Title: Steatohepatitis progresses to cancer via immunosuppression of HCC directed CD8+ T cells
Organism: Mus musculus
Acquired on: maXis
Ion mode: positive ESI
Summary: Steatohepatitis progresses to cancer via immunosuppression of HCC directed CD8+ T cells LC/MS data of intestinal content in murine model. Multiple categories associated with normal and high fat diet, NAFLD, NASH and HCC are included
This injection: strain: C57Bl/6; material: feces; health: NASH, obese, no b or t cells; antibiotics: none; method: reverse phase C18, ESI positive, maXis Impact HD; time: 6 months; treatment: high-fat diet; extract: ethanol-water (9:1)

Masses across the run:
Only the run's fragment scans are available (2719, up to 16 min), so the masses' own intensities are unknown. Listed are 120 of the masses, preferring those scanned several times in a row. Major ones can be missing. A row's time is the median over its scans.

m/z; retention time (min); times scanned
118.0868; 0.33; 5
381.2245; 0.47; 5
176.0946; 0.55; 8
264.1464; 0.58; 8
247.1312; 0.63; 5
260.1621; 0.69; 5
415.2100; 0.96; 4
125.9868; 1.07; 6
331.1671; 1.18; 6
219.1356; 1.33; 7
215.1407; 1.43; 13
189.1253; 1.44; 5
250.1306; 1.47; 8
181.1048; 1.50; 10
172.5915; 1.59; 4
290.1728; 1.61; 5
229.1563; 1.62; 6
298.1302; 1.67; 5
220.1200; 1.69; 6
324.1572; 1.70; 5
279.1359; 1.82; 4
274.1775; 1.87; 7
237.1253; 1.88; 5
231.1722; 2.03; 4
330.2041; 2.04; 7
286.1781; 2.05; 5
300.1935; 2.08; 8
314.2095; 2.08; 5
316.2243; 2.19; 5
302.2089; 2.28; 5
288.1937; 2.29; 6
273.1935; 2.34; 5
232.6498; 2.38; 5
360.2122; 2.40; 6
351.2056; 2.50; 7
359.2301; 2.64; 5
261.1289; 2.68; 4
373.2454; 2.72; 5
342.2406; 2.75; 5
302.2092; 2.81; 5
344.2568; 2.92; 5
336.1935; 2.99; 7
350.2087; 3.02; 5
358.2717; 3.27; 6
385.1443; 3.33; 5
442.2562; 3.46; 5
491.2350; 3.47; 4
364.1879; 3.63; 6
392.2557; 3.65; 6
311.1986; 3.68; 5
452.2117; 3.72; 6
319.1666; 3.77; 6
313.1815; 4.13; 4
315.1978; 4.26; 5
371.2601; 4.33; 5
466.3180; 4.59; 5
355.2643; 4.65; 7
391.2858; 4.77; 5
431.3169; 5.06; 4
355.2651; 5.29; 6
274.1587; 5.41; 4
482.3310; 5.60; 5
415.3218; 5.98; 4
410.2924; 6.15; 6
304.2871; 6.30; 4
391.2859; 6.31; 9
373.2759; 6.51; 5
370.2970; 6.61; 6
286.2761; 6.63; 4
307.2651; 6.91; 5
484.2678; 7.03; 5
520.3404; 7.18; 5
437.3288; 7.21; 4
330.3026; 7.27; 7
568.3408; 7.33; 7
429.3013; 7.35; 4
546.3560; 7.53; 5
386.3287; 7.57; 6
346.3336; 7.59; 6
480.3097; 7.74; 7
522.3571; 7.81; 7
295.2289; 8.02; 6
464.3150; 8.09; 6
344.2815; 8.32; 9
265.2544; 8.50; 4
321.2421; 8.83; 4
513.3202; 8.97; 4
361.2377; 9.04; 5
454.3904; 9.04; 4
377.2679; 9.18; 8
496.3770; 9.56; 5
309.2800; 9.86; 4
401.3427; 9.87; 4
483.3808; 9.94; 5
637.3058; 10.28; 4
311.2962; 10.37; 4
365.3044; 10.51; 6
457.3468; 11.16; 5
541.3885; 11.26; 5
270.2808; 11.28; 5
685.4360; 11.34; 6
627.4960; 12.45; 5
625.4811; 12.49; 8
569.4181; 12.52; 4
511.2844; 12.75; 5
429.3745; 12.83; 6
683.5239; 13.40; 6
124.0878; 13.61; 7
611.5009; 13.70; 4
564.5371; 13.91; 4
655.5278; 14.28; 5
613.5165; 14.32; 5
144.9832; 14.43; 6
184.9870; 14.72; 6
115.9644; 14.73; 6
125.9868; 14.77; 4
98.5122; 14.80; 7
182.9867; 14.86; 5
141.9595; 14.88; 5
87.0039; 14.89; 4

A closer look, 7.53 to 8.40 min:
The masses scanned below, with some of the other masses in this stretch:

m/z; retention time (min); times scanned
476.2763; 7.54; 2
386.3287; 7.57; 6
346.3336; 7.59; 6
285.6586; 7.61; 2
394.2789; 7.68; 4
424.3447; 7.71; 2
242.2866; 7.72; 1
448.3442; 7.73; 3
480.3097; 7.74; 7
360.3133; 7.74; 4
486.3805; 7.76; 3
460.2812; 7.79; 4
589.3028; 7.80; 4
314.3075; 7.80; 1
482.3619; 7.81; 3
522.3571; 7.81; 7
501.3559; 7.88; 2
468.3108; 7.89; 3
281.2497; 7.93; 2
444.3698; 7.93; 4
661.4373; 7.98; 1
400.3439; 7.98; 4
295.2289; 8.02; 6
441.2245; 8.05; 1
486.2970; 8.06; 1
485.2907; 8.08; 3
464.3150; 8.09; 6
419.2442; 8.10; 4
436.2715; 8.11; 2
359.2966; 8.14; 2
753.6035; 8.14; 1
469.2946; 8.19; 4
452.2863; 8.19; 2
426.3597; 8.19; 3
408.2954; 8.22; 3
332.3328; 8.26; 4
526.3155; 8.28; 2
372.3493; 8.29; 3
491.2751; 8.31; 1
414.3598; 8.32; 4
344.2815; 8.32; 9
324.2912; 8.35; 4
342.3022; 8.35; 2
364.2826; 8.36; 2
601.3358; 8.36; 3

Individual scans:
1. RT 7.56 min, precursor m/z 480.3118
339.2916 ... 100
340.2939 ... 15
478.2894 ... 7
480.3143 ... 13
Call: Lipid: LPE 18:1 (C23H46NO7P, [M+H]+). The chain is known only by its carbons and double bonds.
Peak assignments:
480.3143: precursor
339.2916: C21H39O3+

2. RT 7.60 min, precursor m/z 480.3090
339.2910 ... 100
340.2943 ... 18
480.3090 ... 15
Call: Level 3: LPE 18:1 | C23H46NO7P | [M+H]+. Double-bond position and branching are not determined.
Peak assignments:
480.3090: precursor
339.2910: C21H39O3+

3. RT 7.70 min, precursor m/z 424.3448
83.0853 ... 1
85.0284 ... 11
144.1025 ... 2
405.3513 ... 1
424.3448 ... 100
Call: Composition C25H46NO4+; not identified further. Class: Fatty Acyls.
Peak assignments:
424.3448: precursor
144.1025: C7H14NO2+
85.0284: C4H5O2+
83.0853: C6H11+

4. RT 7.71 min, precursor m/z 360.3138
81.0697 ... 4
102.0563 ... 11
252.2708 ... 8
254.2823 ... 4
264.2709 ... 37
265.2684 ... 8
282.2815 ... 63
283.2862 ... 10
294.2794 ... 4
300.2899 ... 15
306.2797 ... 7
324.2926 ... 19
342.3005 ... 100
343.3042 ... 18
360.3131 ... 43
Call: [M+H]+ of C20H41NO4. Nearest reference: Cer 20:0;O3; the fit is partial. Sum composition; the individual chains are not resolved.
Peak assignments:
360.3131: precursor
342.3005: C20H40NO3+ (loss of H2O)
324.2926: C20H38NO2+ (loss of 2 H2O)
306.2797: C20H36NO+ (loss of 3 H2O)
300.2899: C18H38NO2+ (loss of C2H4O2)
294.2794: C19H36NO+
282.2815: C18H36NO+ (loss of C2H6O3)
264.2709: C18H34N+
252.2708: C17H34N+
102.0563: C4H8NO2+
81.0697: C6H9+

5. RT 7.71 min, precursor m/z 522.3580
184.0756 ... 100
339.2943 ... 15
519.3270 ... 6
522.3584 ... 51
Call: Composition C26H53NO7P+; not identified further. Class: Glycerophospholipids.

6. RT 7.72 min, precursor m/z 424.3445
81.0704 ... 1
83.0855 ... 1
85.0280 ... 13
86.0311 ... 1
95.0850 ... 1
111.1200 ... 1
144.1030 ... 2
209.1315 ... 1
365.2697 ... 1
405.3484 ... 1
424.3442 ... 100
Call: Composition C25H46NO4+; not identified further. Class: Fatty Acyls.
Peak assignments:
424.3442: precursor
365.2697: C22H37O4+ (loss of C3H9N)
209.1315: C16H17+
144.1030: C7H14NO2+
95.0850: C7H11+
85.0280: C4H5O2+
83.0855: C6H11+
81.0704: C6H9+

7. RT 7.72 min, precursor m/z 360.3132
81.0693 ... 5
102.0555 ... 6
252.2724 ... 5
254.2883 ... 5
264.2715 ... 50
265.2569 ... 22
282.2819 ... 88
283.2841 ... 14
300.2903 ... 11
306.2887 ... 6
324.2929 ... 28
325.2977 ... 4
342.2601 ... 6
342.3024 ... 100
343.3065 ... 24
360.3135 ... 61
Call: C20H41NO4, [M+H]+: Cer 20:0;O3 or an isomer (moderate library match).
Peak assignments:
360.3135: precursor
342.3024: C20H40NO3+ (loss of H2O)
324.2929: C20H38NO2+ (loss of 2 H2O)
300.2903: C18H38NO2+ (loss of C2H4O2)
282.2819: C18H36NO+ (loss of C2H6O3)
265.2569: C18H33O+
264.2715: C18H34N+
254.2883: C17H36N+
252.2724: C17H34N+
102.0555: C4H8NO2+
81.0693: C6H9+

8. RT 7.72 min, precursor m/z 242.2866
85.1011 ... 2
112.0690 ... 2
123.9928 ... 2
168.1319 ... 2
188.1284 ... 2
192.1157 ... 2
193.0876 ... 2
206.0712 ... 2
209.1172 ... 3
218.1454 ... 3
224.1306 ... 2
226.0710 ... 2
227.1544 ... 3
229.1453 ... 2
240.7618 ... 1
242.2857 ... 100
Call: Best ion formula, uncertain: C16H36N+. This scan alone may not settle the call.

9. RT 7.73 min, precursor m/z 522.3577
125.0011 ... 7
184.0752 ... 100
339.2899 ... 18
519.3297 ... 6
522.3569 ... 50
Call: Composition C26H53NO7P+; not identified further. Class: Glycerophospholipids.
Peak assignments:
522.3569: precursor
339.2899: C21H39O3+
125.0011: C2H6O4P+

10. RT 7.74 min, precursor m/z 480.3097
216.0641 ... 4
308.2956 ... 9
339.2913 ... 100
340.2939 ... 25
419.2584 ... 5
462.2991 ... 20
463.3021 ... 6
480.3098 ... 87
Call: LPE 18:1, C23H46NO7P, [M+H]+; lysophosphatidylethanolamine by its class-specific fragments.
Peak assignments:
480.3098: precursor
462.2991: C23H45NO6P+ (loss of H2O)
419.2584: C21H40O6P+ (loss of C2H7NO)
339.2913: C21H39O3+
308.2956: C20H38NO+

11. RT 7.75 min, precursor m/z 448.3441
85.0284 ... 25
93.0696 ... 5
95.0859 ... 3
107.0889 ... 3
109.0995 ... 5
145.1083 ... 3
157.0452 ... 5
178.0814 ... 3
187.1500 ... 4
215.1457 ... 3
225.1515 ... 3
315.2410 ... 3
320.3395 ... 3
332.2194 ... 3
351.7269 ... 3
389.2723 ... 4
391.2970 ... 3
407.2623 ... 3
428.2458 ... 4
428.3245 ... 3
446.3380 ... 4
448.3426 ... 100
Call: Best ion formula, uncertain: C27H46NO4+.
Peak assignments:
448.3426: precursor
389.2723: C24H37O4+ (loss of C3H9N)
225.1515: C13H21O3+
215.1457: C15H19O+
187.1500: C14H19+
95.0859: C7H11+
93.0696: C7H9+
85.0284: C4H5O2+

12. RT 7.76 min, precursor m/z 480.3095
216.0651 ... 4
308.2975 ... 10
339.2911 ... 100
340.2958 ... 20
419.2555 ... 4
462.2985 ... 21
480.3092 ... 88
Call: Lipid: LPE 18:1 (C23H46NO7P, [M+H]+). Double-bond position and branching are not determined.
Peak assignments:
480.3092: precursor
462.2985: C23H45NO6P+ (loss of H2O)
419.2555: C21H40O6P+ (loss of C2H7NO)
339.2911: C21H39O3+
308.2975: C20H38NO+

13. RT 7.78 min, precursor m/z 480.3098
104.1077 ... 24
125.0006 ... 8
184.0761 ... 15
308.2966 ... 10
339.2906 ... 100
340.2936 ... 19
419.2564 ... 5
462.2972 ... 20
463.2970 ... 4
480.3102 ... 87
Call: Composition C23H47NO7P+; not identified further. Class: Glycerophospholipids.
Peak assignments:
480.3102: precursor
462.2972: C23H45NO6P+ (loss of H2O)
419.2564: C21H40O6P+ (loss of C2H7NO)
339.2906: C21H39O3+
308.2966: C20H38NO+
125.0006: C2H6O4P+
104.1077: C5H14NO+

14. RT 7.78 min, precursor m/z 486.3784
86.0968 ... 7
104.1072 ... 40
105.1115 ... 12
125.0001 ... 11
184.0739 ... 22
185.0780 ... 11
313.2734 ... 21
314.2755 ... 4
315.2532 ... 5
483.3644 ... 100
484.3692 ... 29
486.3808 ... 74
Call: Small ions: 104.1072 C5H14NO+, 86.0968 C5H12N+. Formula: undetermined. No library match.

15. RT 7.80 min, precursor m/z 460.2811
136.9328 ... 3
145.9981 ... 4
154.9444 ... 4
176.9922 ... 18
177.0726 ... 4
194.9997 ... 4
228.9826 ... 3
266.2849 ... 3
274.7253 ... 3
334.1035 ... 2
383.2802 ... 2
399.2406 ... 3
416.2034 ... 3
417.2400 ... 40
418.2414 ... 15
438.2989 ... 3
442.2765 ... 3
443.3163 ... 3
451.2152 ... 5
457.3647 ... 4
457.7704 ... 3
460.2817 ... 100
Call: Best ion formula, uncertain: C21H44NNaO6P+.
Peak assignments:
460.2817: precursor
442.2765: C21H42NNaO5P+ (loss of H2O)
417.2400: C19H39NaO6P+ (loss of C2H5N)
266.2849: C18H36N+
176.9922: C3H7NaO5P+
145.9981: C2H6NNaO3P+

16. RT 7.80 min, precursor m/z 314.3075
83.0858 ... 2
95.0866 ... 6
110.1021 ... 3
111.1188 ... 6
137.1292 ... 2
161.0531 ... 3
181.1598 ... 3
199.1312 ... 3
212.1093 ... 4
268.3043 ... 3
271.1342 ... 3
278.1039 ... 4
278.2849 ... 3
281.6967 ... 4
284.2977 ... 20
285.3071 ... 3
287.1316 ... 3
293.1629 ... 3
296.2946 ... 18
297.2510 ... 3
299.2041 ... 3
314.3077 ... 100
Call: Ion C19H40NO2+, likely [M+H]+ of C19H39NO2; structure open.
Peak assignments:
314.3077: precursor
296.2946: C19H38NO+ (loss of H2O)
284.2977: C18H38NO+ (loss of CH2O)
278.2849: C19H36N+ (loss of 2 H2O)
268.3043: C18H38N+ (loss of CH2O2)
111.1188: C8H15+
95.0866: C7H11+
83.0858: C6H11+

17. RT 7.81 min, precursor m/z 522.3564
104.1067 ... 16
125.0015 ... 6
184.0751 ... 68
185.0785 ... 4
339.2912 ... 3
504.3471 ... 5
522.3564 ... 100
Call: [M+H]+ of LPC 18:1, C26H52NO7P (rule-based lipid annotation).
Peak assignments:
522.3564: precursor
504.3471: C26H51NO6P+ (loss of H2O)
339.2912: C21H39O3+
125.0015: C2H6O4P+
104.1067: C5H14NO+

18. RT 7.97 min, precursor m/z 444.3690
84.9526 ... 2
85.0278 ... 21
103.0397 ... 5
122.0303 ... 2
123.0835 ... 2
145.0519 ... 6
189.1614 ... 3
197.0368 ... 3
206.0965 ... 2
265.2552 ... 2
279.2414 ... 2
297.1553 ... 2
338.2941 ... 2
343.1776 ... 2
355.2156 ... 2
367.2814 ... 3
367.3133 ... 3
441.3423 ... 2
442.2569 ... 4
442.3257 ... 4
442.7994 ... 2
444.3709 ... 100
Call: Composition C25H50NO5+; not identified further. This scan alone may not settle the call.

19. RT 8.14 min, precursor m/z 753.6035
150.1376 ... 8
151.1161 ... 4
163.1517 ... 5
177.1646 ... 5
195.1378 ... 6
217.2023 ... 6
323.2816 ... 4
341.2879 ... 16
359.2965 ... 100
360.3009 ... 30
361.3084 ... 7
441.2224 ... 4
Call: Composition C48H81O6+; not identified further.
Peak assignments:
361.3084: C24H41O2+
359.2965: C24H39O2+
341.2879: C24H37O+
195.1378: C12H19O2+
177.1646: C13H21+

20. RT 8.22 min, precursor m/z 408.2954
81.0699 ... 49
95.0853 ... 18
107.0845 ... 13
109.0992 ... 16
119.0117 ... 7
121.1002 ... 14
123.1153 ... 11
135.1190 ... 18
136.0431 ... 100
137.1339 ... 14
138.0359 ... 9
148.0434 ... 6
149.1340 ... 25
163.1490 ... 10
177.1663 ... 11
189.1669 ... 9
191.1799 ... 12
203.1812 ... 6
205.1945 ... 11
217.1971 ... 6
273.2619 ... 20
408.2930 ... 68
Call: Ion C24H42NO2S+, likely [M+H]+ of C24H41NO2S; structure open. Class: Prenol lipids.
Peak assignments:
408.2930: precursor
205.1945: C15H25+
203.1812: C15H23+
191.1799: C14H23+
189.1669: C11H25S+
177.1663: C13H21+
163.1490: C12H19+
149.1340: C11H17+
148.0434: C5H10NO2S+
137.1339: C10H17+
136.0431: C4H10NO2S+
135.1190: C10H15+
121.1002: C9H13+
107.0845: C8H11+
95.0853: C7H11+
81.0699: C6H9+
Structure candidates for C24H41NO2S [M+H]+, most likely first:
COC(=O)C(N)CSCC=C(C)CCC=C(C)CCC=C(C)CCC=C(C)C, p=0.33
COC(=O)C(CS)NCC=C(C)CCC=C(C)CCC=C(C)CCC=C(C)C, p=0.05
COC(=O)C(N)CSC(C=C(C)CCC=C(C)C)CC=C(C)CCC=C(C)C, p=0.03
something else, p=0.59

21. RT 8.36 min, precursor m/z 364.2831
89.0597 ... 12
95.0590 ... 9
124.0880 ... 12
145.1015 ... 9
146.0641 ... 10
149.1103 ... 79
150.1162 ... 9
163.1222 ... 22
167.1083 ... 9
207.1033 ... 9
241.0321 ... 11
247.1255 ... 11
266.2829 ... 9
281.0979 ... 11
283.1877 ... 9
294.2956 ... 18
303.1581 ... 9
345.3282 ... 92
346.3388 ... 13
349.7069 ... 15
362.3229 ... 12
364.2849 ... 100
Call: Composition C20H39NNaO3+; not identified further. Another ion of the same compound would help confirm this.

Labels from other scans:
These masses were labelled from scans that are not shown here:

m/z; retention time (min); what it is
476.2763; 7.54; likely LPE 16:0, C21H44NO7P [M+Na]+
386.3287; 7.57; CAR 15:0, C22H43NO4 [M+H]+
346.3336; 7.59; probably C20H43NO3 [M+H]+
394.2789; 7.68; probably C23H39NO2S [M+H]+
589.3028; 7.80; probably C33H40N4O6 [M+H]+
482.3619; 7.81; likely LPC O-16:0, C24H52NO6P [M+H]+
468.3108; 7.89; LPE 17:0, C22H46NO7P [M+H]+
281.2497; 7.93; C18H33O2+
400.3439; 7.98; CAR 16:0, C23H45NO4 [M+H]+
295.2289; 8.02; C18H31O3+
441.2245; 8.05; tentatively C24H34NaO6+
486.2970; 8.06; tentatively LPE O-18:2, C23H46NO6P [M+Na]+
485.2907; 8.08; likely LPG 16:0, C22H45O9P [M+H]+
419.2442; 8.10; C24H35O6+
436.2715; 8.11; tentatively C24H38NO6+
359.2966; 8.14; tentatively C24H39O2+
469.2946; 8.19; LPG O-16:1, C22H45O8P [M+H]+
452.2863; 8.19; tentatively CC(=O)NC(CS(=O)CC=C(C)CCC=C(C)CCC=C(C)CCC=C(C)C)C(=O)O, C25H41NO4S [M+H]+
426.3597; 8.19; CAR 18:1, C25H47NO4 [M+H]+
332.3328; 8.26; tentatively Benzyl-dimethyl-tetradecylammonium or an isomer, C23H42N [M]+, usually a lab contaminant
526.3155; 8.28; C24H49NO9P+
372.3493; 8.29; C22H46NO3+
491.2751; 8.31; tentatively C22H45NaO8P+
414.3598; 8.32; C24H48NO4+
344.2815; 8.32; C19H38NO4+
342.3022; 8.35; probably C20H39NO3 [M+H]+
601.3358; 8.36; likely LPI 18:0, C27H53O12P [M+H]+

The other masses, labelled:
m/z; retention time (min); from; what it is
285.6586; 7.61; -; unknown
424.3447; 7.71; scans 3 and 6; C25H46NO4+
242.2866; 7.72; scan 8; tentatively C16H36N+
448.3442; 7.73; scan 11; tentatively C27H46NO4+
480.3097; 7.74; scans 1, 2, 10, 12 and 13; LPE 18:1, C23H46NO7P [M+H]+
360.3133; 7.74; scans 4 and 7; tentatively Cer 20:0;O3 or an isomer, C20H41NO4 [M+H]+
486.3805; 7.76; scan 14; unknown
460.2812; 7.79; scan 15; tentatively C21H44NNaO6P+
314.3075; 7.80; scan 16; probably C19H39NO2 [M+H]+
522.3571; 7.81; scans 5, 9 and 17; LPC 18:1, C26H52NO7P [M+H]+
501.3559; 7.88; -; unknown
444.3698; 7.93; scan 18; probably C25H50NO5+
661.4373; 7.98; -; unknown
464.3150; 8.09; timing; probably [M+H]+ of the molecule that gives 486.2970 (tentatively LPE O-18:2)
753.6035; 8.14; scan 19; C48H81O6+
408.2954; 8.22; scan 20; probably C24H41NO2S [M+H]+
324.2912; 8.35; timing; probably [M+H-H2O]+ of the molecule that gives 342.3022 (C20H39NO3)
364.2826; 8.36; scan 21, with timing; probably [M+Na]+ of the molecule that gives 342.3022 (C20H39NO3)

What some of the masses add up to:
- At 8.06 min, 2 masses probably come from one molecule, tentatively LPE O-18:2 (C23H46NO6P): 486.2970 [M+Na]+ and 464.3150 [M+H]+.
- At 8.35 min, 3 masses probably come from one molecule, C20H39NO3: 342.3022 [M+H]+, 364.2826 [M+Na]+ and 324.2912 [M+H-H2O]+.